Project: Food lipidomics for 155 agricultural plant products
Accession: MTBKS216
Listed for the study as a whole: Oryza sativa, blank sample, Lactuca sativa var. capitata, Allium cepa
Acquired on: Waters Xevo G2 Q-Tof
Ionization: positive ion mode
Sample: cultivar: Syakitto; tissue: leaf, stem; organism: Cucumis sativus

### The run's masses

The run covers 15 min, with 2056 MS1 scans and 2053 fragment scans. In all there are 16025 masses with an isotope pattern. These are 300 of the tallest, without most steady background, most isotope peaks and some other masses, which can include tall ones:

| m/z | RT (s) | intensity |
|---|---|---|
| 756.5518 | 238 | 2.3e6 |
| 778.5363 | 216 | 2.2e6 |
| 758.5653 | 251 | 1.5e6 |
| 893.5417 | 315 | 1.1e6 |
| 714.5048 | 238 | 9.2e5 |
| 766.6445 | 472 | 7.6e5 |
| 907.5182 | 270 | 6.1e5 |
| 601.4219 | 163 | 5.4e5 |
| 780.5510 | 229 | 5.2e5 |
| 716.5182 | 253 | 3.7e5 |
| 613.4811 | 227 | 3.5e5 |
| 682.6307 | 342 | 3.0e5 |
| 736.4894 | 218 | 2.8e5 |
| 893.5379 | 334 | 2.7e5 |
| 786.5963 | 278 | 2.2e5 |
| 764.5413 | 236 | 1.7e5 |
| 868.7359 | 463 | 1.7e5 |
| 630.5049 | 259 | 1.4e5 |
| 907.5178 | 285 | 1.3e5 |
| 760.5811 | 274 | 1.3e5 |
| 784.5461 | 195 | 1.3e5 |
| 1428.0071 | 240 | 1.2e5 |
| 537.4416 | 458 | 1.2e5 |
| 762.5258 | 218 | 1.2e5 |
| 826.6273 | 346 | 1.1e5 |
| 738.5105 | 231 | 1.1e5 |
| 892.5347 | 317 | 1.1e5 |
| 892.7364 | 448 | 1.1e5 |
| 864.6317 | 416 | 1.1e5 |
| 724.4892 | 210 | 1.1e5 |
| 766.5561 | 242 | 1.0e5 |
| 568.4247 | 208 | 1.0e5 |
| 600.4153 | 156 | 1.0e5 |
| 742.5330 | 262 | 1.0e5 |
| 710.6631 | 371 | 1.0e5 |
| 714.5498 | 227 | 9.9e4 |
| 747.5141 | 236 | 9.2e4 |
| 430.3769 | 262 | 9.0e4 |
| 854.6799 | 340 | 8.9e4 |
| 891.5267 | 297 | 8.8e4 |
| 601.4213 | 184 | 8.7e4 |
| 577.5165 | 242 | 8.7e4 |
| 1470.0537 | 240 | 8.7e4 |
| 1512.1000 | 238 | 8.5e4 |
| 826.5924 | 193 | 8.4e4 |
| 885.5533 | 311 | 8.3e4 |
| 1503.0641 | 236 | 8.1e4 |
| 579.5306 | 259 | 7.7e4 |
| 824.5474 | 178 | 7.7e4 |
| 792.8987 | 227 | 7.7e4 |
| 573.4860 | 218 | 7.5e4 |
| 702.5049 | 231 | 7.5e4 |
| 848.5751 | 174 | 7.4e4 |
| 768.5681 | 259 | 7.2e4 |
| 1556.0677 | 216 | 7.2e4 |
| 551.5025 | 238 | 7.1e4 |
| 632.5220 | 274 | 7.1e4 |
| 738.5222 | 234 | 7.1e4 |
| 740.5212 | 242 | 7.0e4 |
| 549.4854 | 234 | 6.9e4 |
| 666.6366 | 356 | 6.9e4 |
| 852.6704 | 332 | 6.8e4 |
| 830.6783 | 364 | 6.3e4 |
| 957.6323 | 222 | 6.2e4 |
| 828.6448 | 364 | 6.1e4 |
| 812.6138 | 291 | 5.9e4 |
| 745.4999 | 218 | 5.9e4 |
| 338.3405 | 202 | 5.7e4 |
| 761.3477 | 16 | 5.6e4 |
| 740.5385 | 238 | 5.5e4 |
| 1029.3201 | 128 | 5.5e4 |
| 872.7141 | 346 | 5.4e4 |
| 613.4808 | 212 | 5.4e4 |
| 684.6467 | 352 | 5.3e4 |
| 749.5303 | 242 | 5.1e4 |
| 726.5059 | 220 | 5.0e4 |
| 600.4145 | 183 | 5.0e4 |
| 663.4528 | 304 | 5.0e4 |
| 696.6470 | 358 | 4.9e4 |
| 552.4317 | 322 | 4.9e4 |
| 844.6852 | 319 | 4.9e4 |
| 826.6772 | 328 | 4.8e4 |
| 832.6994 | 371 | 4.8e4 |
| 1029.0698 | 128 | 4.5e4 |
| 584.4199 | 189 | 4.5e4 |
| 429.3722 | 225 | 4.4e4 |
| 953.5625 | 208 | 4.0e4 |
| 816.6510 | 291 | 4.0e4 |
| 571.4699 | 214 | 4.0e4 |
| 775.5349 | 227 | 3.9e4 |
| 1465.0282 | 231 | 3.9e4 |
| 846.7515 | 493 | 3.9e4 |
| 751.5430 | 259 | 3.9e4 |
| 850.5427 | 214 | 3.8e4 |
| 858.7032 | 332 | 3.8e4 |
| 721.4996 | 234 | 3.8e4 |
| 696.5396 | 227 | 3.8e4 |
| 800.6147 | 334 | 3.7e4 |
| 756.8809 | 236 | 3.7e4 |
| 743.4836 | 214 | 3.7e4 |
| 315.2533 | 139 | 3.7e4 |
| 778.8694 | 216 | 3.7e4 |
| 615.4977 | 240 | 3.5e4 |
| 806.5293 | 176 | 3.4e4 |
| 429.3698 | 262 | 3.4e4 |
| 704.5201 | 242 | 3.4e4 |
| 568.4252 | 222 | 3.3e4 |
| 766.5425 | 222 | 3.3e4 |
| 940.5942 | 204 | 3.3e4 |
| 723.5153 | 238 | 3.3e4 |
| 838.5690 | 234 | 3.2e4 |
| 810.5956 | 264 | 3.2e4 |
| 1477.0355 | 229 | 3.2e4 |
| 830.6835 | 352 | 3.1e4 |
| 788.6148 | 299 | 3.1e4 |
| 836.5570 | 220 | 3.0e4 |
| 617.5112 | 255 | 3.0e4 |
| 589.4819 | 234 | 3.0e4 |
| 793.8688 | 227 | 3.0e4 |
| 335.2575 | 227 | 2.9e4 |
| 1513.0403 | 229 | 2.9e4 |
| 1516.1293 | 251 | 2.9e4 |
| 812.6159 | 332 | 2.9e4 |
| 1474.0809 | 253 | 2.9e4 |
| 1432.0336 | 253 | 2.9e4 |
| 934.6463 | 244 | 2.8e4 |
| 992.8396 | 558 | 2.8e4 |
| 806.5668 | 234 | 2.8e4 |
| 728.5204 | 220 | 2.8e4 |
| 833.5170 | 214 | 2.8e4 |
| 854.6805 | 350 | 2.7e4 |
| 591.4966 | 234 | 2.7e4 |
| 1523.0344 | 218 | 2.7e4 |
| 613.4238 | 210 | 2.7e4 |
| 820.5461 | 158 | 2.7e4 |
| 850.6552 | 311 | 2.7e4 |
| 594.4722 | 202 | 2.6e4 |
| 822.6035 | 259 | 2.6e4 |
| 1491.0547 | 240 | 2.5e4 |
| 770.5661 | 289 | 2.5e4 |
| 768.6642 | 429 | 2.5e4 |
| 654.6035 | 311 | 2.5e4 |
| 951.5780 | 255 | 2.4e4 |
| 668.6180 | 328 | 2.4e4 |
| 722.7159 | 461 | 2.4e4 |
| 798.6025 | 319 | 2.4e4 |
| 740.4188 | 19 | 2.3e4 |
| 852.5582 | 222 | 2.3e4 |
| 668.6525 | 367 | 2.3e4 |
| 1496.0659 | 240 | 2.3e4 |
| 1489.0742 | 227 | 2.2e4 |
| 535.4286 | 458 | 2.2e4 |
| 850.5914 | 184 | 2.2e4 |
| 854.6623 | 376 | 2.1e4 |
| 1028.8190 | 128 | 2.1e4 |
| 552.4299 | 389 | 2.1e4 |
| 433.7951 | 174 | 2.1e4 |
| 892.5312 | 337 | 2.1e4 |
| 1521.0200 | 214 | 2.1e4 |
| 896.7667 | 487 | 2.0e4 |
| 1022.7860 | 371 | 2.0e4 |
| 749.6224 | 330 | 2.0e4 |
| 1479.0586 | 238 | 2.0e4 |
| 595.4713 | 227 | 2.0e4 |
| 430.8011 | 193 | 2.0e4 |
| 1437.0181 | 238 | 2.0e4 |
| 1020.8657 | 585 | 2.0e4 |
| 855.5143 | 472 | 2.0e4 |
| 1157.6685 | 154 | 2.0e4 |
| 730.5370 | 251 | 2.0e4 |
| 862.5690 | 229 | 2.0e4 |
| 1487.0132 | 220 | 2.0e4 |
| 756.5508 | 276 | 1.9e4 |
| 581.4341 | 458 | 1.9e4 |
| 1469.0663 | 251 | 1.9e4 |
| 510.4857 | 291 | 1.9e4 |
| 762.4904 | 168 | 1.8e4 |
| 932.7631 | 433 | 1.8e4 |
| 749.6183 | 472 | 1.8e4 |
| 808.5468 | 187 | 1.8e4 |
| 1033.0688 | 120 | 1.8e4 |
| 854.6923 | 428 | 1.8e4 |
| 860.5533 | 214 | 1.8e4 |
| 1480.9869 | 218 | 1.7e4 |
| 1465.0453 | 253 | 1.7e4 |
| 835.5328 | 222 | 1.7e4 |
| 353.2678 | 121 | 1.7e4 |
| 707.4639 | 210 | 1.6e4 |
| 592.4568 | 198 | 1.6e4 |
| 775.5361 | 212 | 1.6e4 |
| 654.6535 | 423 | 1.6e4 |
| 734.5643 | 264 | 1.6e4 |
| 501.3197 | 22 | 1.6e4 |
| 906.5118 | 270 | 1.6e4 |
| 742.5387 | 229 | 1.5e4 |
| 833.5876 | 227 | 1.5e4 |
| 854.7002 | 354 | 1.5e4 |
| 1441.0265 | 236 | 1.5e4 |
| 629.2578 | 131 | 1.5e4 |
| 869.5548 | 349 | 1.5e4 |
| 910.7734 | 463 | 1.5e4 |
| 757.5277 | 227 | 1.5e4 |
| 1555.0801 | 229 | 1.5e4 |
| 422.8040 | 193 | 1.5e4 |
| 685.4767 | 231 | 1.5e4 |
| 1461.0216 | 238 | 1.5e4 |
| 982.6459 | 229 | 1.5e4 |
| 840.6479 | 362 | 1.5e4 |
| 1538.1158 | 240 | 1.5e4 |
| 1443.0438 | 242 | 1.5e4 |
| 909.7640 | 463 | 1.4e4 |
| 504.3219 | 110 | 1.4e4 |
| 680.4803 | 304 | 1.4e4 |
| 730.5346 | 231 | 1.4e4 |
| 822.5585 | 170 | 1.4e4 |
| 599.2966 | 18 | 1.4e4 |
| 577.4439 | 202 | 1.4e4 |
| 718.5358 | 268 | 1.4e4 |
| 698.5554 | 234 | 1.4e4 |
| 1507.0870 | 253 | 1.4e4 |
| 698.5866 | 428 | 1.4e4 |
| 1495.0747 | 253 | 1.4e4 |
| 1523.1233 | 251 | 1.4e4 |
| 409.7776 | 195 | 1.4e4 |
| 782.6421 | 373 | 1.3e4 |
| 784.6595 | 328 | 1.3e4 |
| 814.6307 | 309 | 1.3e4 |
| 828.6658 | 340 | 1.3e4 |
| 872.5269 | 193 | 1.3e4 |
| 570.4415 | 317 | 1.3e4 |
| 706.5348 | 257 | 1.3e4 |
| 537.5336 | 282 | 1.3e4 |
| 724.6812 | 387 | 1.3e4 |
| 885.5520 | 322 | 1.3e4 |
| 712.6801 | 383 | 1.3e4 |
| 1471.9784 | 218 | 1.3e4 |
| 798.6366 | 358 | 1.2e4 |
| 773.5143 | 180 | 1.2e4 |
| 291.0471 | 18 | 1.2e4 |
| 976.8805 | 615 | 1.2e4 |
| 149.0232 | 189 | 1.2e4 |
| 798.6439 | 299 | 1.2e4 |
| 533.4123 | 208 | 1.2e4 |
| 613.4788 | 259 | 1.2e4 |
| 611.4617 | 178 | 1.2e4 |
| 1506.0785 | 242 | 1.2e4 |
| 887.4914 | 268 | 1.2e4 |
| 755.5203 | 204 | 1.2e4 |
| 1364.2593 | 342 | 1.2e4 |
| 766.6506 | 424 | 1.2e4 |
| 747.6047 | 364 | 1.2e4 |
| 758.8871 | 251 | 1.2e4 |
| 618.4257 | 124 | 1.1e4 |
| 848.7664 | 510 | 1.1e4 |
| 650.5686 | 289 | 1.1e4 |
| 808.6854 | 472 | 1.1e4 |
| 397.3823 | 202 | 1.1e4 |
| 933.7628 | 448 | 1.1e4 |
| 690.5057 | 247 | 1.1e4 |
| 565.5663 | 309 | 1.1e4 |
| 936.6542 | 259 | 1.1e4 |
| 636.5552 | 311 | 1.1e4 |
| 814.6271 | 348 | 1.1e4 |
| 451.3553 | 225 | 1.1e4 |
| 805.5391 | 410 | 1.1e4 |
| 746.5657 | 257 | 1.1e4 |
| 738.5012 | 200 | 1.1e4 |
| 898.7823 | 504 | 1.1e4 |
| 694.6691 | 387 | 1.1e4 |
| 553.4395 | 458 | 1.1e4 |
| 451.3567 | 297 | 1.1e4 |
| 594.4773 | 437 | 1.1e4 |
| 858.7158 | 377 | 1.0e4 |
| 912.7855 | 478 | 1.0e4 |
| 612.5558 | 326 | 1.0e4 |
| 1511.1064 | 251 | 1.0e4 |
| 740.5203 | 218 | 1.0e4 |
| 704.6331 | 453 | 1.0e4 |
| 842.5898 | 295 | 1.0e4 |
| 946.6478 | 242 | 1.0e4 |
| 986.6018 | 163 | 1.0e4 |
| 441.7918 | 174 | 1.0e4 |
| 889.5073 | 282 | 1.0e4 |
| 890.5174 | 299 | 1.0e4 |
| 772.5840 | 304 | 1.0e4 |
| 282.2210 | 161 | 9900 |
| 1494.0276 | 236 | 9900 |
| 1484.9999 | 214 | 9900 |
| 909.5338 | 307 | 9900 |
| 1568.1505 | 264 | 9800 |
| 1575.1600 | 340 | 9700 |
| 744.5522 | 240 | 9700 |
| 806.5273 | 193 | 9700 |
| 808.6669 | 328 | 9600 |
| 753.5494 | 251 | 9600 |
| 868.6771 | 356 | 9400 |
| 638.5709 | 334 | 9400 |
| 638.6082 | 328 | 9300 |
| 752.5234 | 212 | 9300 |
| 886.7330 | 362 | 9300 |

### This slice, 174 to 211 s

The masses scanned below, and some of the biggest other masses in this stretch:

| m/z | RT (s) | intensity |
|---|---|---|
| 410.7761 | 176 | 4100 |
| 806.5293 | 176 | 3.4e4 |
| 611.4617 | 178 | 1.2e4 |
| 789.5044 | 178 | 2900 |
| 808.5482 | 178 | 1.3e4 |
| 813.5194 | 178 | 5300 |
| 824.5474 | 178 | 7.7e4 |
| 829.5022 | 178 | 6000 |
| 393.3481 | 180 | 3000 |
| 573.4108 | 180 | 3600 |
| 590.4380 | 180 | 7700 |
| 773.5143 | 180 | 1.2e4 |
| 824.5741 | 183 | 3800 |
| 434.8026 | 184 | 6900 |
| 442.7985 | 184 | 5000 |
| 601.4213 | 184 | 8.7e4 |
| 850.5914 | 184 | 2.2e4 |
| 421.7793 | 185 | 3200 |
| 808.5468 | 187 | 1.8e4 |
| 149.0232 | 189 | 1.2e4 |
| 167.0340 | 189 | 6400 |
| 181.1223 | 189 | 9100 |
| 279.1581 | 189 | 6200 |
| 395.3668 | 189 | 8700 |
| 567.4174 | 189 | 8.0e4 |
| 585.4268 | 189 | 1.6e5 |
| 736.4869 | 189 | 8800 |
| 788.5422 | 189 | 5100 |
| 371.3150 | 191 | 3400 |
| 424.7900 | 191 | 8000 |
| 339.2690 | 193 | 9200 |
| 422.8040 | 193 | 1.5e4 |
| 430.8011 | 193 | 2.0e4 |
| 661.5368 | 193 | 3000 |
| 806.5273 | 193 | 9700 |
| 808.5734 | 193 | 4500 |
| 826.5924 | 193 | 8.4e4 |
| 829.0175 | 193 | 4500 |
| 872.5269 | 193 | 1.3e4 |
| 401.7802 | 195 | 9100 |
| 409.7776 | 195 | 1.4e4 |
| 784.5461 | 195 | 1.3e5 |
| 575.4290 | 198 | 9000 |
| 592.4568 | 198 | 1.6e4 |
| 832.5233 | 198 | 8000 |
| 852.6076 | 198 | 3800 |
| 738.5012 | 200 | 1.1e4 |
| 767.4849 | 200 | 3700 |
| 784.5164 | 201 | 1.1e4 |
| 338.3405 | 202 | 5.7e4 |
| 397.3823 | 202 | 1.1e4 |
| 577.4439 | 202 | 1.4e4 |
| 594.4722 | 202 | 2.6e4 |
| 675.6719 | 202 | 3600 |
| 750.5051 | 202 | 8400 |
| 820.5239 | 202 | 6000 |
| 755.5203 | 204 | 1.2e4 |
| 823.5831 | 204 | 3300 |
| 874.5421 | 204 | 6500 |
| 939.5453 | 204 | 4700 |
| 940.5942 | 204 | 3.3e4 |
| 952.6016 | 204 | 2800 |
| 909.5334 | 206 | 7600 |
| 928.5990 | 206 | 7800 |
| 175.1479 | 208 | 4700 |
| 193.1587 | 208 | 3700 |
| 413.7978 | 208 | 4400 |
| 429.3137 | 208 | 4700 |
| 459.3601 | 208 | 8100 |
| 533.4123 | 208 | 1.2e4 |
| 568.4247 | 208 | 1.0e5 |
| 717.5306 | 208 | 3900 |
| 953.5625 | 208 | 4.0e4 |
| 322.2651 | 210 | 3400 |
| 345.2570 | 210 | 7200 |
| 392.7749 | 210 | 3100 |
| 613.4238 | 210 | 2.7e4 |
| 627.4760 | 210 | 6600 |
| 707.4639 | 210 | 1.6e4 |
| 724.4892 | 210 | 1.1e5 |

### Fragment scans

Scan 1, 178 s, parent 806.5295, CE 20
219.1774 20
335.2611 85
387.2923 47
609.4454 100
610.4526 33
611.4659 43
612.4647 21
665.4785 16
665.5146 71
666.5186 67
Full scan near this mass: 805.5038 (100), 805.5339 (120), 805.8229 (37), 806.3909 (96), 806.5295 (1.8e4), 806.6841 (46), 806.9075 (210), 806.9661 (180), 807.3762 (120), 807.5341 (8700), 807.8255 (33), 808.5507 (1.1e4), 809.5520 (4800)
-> Ion formula probably C45H77NO9P+. Likely class: Glycerophospholipids. This scan alone may not settle the call.

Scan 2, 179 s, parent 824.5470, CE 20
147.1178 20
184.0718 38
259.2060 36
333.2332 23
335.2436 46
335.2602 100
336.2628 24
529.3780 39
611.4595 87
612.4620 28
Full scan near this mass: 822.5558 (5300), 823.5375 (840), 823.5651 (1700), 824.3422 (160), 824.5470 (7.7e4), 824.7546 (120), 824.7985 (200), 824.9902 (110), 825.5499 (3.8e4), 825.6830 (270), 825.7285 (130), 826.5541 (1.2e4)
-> No confident match or formula.

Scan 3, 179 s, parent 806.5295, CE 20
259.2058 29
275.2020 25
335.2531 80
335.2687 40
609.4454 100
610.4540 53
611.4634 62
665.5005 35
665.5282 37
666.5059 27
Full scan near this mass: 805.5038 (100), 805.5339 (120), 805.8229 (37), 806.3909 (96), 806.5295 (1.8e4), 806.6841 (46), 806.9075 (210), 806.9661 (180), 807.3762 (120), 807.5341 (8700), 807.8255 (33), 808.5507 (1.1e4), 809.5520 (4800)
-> Ion formula probably C45H77NO9P+. Likely class: Glycerophospholipids. This scan alone may not settle the call.

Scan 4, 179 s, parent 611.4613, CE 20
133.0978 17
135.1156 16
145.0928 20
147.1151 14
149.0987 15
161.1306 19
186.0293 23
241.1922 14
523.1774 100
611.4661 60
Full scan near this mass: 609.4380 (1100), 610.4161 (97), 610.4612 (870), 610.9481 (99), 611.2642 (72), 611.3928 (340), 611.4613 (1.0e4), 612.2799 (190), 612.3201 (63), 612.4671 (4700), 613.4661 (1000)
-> Comes out with scan 1, whose fragments include this mass, so it may be a piece formed before the scan. Going by this scan only: Unassigned.

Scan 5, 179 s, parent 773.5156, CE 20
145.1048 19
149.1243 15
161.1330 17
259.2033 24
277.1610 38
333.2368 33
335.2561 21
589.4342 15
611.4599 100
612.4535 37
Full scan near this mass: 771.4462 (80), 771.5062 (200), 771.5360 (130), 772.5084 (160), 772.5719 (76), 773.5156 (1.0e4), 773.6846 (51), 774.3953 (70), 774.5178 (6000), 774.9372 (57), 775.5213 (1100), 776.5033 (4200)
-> Neutral losses: C6H10O5 to 611.4599. Small ions: 161.1330 C12H17+.

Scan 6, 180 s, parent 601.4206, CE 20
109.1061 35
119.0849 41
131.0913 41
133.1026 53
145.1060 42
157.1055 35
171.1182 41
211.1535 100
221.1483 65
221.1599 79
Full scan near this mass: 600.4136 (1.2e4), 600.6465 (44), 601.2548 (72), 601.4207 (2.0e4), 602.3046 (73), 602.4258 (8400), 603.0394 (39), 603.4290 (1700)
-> Composition C40H57O4+; not identified further. This scan alone may not settle the call. Some main peaks are unassigned, so the spectrum may be mixed.

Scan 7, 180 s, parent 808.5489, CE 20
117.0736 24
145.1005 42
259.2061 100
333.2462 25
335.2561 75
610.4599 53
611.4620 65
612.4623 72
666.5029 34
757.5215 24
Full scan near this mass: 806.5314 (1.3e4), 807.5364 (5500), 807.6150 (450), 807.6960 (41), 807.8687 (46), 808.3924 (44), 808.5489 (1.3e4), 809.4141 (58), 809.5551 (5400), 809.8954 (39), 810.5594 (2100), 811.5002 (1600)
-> Probably PE 40:6;O, C45H78NO9P, as [M+H]+. This scan alone may not settle the call.

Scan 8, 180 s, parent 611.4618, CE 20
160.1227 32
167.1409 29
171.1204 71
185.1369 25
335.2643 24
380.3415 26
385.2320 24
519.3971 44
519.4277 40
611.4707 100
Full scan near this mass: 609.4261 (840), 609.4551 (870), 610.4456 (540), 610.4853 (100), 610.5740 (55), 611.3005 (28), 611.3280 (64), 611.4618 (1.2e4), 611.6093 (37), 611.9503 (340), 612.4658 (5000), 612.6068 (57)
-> Appears at about the same time as scan 7, which has this ion among its fragments, so it may be a piece broken off in the ion source. Going by this scan only: Not annotated.

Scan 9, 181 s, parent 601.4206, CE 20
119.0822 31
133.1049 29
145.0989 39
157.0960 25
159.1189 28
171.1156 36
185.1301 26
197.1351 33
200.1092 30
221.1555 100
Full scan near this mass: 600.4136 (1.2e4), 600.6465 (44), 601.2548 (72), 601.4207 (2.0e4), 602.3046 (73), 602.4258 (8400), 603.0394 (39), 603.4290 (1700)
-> Composition C40H57O4+; not identified further. This scan alone may not settle the call. Some main peaks are unassigned, so the spectrum may be mixed.

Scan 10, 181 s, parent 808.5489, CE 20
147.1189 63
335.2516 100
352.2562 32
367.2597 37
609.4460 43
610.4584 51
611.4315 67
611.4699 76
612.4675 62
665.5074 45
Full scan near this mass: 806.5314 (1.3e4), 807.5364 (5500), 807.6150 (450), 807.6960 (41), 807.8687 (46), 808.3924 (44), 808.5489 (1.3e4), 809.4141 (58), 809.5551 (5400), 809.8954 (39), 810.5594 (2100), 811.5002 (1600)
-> Probably PE 40:6;O, C45H78NO9P, as [M+H]+. This scan alone may not settle the call.

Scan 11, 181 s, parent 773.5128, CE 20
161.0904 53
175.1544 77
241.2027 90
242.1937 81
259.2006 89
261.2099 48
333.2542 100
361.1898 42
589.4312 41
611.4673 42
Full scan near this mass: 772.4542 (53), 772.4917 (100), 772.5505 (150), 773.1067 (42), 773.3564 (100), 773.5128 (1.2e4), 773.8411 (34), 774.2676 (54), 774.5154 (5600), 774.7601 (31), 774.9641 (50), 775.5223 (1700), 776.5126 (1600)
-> Neutral losses: C6H10O5 to 611.4673. Small ions: 161.0904 C6H13N2O3+.

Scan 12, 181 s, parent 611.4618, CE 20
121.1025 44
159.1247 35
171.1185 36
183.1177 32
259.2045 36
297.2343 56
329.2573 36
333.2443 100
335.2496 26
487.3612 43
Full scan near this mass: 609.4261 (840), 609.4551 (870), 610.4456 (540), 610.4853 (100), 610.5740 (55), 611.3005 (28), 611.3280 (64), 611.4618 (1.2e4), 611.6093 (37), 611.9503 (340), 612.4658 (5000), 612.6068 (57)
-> Elutes with scan 7, which has this ion among its fragments, so it may be a piece broken off in the ion source. Without that clue: Small ions: 121.1025 C9H13+.

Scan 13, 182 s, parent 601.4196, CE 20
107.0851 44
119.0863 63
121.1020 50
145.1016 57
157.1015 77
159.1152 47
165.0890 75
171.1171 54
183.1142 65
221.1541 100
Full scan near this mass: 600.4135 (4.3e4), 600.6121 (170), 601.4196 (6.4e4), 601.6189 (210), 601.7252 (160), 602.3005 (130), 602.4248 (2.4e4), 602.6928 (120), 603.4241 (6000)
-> Ion formula probably C40H57O4+. Likely class: Prenol lipids.

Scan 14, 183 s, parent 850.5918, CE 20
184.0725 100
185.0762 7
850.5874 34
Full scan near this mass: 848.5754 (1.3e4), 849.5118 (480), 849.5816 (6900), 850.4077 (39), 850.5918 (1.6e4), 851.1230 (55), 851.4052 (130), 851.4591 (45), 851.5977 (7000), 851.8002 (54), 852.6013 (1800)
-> C48H85NO9P+; most likely C48H84NO9P as [M+H]+. No structure assigned. Likely class: Glycerophospholipids.

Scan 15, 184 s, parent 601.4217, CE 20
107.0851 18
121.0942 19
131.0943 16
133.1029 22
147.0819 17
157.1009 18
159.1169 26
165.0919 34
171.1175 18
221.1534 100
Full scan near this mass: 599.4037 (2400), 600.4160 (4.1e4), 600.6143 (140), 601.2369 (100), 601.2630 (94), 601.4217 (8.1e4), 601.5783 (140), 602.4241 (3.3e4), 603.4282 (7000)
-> Ion formula probably C40H57O4+. Likely class: Prenol lipids.

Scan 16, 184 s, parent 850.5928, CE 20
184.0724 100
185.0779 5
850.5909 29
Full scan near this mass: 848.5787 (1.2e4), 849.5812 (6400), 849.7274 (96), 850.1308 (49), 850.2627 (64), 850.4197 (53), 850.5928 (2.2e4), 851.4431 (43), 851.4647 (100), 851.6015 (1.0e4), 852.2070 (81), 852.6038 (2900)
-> C48H85NO9P+; most likely C48H84NO9P as [M+H]+. No structure assigned. Likely class: Glycerophospholipids.

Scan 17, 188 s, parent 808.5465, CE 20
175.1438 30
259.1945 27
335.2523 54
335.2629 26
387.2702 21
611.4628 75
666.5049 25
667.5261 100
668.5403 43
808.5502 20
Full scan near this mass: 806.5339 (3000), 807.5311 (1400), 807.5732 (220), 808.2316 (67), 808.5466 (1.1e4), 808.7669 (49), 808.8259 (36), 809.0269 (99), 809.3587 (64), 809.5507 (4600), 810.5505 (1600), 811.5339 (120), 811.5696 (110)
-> Ion formula probably C45H79NO9P+. This scan alone may not settle the call.

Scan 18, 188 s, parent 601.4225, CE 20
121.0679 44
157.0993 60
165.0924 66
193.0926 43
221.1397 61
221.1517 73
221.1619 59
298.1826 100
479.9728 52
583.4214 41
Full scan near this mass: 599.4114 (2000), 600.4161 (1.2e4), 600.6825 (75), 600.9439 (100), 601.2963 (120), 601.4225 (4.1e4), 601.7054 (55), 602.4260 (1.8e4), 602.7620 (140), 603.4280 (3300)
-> Composition C40H57O4+; not identified further. This scan alone may not settle the call. Some main peaks are unassigned, so the spectrum may be mixed.

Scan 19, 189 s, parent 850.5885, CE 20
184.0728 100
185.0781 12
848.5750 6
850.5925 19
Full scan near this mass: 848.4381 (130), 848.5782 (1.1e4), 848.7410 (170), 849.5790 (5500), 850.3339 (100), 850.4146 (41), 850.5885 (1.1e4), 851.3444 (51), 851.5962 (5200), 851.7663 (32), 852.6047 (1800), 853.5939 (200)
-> Probably PC 40:6;O, C48H84NO9P, as [M+H]+. This scan alone may not settle the call.

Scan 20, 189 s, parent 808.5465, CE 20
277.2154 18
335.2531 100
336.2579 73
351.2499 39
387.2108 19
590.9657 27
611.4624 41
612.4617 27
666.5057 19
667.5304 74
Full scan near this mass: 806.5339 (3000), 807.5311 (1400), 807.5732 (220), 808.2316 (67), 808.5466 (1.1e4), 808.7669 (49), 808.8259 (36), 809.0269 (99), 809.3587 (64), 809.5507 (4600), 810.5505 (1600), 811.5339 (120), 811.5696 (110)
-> Probably PE 40:6;O, C45H78NO9P, as [M+H]+. This scan alone may not settle the call.

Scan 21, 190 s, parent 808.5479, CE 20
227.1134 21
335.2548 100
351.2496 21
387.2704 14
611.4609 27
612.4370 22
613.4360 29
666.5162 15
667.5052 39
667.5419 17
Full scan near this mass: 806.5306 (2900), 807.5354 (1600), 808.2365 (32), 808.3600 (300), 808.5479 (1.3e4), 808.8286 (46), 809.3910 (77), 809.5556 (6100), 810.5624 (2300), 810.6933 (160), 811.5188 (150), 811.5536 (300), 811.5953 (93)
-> Probably PE 40:6;O, C45H78NO9P, as [M+H]+. This scan alone may not settle the call.

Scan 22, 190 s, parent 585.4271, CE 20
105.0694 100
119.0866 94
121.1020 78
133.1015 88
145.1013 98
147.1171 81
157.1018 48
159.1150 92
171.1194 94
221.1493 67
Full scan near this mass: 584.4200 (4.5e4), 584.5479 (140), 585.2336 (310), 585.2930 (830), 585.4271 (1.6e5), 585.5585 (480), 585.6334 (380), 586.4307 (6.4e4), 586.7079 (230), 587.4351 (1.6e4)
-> Likely Antheraxanthin, CC(C=CC=C(C)C=CC1=C(C)CC(O)CC1(C)C)=CC=CC=C(C)C=CC=C(C)C=CC12OC1(C)CC(O)CC2(C)C or a close isomer (C40H56O3, [M+H]+).
Candidates for C40H56O3 [M+H]+, with the chance of each:
  50% Antheraxanthin, CC(C=CC=C(C)C=CC1=C(C)CC(O)CC1(C)C)=CC=CC=C(C)C=CC=C(C)C=CC12OC1(C)CC(O)CC2(C)C
  14% Flavoxanthin, CC(C=CC=C(C)C=CC1C(C)=CC(O)CC1(C)C)=CC=CC=C(C)C=CC=C(C)C1C=C2C(C)(C)CC(O)CC2(C)O1
  7% CC(C=CC=C(C)C=CC1C(C)=CC(O)CC1(C)C)=CC=CC=C(C)C=CC=C(C)C=CC1(O)C(C)=CC(O)CC1(C)C
  29% other

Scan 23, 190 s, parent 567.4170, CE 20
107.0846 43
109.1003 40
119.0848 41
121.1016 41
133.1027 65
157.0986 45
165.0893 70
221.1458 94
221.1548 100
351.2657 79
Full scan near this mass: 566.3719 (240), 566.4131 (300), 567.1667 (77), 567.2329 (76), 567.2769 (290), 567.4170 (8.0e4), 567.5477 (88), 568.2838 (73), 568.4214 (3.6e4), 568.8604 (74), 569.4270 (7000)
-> Comes out with scan 22, and together they fit one molecule, C40H56O3, as [M+H]+ there and [M+H-H2O]+ here. That would make the ion C40H55O2+.

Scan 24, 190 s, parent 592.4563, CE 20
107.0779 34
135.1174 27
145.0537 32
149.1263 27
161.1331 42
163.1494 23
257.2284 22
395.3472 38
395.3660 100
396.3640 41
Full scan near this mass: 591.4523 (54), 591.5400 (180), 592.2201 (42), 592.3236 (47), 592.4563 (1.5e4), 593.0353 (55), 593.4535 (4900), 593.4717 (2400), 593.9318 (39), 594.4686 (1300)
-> Ion formula probably C35H62NO6+.

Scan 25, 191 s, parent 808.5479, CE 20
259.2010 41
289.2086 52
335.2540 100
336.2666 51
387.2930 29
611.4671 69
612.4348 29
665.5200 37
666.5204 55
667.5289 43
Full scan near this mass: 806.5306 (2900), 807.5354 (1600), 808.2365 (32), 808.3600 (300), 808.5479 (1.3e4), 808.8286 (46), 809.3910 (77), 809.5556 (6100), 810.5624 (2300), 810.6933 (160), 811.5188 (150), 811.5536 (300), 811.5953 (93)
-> Ion formula probably C45H79NO9P+. This scan alone may not settle the call.

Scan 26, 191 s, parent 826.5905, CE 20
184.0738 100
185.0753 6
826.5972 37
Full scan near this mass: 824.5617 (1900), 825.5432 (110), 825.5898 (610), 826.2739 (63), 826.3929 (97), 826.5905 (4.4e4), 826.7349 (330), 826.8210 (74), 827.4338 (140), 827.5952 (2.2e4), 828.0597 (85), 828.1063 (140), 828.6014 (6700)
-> Ion formula probably C46H85NO9P+.

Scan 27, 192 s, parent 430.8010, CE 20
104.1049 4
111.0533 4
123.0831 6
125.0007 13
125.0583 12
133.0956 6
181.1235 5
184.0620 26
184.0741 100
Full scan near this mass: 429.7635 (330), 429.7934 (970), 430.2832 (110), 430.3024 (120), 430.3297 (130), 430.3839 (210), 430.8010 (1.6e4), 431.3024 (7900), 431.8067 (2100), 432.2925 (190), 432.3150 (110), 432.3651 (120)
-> Likely multiply charged ion. This ion alone may not settle the call.

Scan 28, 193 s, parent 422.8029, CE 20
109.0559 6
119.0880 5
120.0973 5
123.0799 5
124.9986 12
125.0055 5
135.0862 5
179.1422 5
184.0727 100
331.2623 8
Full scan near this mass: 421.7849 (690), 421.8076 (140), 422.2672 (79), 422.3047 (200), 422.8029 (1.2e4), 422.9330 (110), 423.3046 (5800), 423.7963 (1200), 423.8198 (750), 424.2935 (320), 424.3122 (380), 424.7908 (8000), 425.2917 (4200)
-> Likely multiply charged ion. This ion alone may not settle the call.

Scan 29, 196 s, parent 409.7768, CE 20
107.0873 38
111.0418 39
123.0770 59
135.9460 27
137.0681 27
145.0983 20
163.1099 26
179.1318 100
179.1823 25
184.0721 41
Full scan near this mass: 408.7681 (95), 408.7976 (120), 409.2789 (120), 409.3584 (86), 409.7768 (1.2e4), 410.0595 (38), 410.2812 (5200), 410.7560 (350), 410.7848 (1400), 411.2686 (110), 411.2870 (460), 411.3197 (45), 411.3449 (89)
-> Likely multiply charged ion. This ion alone may not settle the call.

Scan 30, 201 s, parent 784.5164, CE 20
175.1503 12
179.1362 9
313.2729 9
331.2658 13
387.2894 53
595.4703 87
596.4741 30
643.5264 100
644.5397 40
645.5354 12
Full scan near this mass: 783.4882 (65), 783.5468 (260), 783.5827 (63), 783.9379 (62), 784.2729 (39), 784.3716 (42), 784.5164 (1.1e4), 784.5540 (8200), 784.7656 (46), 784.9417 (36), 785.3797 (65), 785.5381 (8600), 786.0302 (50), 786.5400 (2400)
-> Ion formula probably C42H75NO10P+.

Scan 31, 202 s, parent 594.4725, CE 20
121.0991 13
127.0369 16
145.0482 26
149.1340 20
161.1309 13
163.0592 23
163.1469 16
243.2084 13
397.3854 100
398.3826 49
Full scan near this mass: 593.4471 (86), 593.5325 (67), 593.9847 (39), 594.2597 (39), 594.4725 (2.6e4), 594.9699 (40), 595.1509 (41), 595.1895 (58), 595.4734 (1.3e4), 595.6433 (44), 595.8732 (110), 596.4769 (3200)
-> Composition C35H64NO6+; not identified further. This scan alone may not settle the call.

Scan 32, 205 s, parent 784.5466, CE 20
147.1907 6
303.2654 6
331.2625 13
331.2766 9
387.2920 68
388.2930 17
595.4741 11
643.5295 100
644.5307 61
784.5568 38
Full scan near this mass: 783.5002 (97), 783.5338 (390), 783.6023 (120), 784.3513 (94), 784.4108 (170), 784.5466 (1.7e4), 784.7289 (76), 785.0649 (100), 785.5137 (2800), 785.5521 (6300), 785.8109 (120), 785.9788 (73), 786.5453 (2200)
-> C43H79NO9P+; most likely C43H78NO9P as [M+H]+. No structure assigned.

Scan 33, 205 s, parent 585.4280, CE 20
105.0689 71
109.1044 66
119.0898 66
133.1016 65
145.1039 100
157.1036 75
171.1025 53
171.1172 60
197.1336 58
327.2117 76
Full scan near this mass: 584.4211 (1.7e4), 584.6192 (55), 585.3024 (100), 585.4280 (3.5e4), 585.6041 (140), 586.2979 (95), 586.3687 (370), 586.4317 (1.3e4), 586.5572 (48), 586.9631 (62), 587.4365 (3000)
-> Composition C40H57O3+; not identified further. Some main peaks are unassigned, so the spectrum may be mixed.

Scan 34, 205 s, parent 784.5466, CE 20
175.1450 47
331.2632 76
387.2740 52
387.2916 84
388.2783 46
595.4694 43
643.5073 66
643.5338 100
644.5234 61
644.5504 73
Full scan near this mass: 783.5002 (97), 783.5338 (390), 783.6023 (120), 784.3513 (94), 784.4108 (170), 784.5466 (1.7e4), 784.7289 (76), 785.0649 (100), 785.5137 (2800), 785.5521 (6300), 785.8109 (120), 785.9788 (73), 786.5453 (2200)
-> Ion formula probably C43H79NO9P+. This scan alone may not settle the call.

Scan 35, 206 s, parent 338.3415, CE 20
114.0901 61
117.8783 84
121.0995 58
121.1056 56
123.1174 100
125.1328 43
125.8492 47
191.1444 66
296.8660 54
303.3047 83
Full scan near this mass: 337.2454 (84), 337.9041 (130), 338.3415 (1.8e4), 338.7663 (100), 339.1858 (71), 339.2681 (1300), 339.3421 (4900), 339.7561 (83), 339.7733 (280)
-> Ion formula probably C22H44NO+. Some main peaks are unassigned, so the spectrum may be mixed.

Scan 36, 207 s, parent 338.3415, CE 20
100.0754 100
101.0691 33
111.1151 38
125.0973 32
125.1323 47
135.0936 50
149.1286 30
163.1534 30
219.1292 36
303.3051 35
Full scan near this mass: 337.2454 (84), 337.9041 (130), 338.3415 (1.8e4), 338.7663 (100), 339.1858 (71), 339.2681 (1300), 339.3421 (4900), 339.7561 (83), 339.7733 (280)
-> Ion formula probably C22H44NO+. This scan alone may not settle the call. Some main peaks are unassigned, so the spectrum may be mixed.

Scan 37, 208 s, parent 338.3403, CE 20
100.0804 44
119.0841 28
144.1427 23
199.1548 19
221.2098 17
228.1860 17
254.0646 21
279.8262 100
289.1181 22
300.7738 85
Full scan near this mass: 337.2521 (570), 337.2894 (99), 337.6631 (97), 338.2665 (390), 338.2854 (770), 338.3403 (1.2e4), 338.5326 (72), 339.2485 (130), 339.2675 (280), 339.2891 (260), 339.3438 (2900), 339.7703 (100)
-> Ion formula probably C22H44NO+. This scan alone may not settle the call. Some main peaks are unassigned, so the spectrum may be mixed.

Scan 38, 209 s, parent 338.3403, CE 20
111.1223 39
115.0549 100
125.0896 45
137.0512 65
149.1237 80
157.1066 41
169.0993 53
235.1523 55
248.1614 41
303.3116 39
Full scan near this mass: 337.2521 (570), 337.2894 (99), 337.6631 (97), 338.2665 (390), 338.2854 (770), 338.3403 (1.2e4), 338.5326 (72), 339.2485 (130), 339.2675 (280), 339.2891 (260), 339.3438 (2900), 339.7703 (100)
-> Ion formula probably C22H44NO+. This scan alone may not settle the call. Some main peaks are unassigned, so the spectrum may be mixed.

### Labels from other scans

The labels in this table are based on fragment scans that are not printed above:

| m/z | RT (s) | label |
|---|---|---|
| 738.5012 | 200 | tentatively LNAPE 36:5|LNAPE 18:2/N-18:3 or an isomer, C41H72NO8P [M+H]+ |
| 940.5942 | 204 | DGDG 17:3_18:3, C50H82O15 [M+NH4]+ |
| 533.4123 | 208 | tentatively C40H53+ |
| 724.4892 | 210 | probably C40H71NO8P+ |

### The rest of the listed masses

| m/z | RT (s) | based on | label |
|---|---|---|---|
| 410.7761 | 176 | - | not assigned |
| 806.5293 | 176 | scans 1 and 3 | tentatively C45H77NO9P+ |
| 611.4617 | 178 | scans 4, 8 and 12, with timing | probably an in-source fragment of the molecule that gives 808.5482 (likely PE 40:6;O) |
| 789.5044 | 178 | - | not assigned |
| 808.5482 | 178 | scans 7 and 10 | likely PE 40:6;O, C45H78NO9P [M+H]+ |
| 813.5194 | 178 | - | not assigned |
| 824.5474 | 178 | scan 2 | not assigned |
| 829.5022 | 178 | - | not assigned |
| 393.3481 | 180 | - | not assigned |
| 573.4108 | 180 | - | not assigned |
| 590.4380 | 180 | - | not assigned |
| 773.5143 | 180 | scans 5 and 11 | not assigned |
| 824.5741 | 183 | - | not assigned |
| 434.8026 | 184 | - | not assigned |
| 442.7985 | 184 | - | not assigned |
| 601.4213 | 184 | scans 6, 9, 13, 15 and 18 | probably C40H57O4+ (the spectrum may be mixed) |
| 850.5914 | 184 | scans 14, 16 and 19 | likely PC 40:6;O, C48H84NO9P [M+H]+ |
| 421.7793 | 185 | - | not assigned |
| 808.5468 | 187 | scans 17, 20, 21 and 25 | likely PE 40:6;O, C45H78NO9P [M+H]+ |
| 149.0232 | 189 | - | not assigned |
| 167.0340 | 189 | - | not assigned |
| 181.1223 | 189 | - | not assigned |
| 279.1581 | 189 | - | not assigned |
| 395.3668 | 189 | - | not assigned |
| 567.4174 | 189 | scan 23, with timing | probably [M+H-H2O]+ of the molecule that gives 585.4268 (likely Antheraxanthin or an isomer) |
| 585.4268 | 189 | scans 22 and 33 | likely Antheraxanthin or an isomer, C40H56O3 [M+H]+ |
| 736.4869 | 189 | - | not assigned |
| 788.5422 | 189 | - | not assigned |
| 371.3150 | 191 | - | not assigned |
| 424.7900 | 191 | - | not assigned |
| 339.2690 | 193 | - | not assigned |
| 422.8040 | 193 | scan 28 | probably a multiply charged ion |
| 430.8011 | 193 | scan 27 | probably a multiply charged ion |
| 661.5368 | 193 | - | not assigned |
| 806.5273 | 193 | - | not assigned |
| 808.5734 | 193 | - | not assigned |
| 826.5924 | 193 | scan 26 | tentatively C46H85NO9P+ |
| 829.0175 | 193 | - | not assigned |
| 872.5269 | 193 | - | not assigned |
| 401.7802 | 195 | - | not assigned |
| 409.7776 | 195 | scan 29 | probably a multiply charged ion |
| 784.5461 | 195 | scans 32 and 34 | probably C43H78NO9P [M+H]+ |
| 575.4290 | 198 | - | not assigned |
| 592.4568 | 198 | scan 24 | tentatively C35H62NO6+ |
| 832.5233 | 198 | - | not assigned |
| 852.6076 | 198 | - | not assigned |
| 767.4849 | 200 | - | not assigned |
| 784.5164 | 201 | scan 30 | tentatively C42H75NO10P+ |
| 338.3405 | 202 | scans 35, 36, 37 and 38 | tentatively C22H44NO+ (the spectrum may be mixed) |
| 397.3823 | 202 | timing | probably an in-source fragment of the molecule that gives 594.4722 (C35H64NO6+) |
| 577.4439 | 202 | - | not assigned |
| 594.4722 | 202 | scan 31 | probably C35H64NO6+ |
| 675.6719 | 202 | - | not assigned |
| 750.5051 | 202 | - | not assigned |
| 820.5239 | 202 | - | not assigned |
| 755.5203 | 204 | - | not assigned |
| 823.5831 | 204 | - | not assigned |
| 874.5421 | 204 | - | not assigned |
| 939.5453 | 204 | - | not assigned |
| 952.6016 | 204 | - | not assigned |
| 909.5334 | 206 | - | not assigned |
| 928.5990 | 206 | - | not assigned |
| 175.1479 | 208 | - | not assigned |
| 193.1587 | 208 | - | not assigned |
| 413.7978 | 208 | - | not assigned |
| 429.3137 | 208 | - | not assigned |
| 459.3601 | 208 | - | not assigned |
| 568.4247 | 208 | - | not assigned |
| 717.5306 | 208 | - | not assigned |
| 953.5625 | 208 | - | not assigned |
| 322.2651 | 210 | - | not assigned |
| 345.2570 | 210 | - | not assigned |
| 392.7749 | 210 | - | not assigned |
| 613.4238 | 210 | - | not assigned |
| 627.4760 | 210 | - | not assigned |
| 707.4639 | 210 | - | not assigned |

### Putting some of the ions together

- At 178 s, 2 masses probably come from one molecule, likely PE 40:6;O (C45H78NO9P): 808.5482 [M+H]+ and 611.4617 fragment.
- At 189 s, 2 masses probably come from one molecule, likely Antheraxanthin or an isomer (C40H56O3): 585.4268 [M+H]+ and 567.4174 [M+H-H2O]+.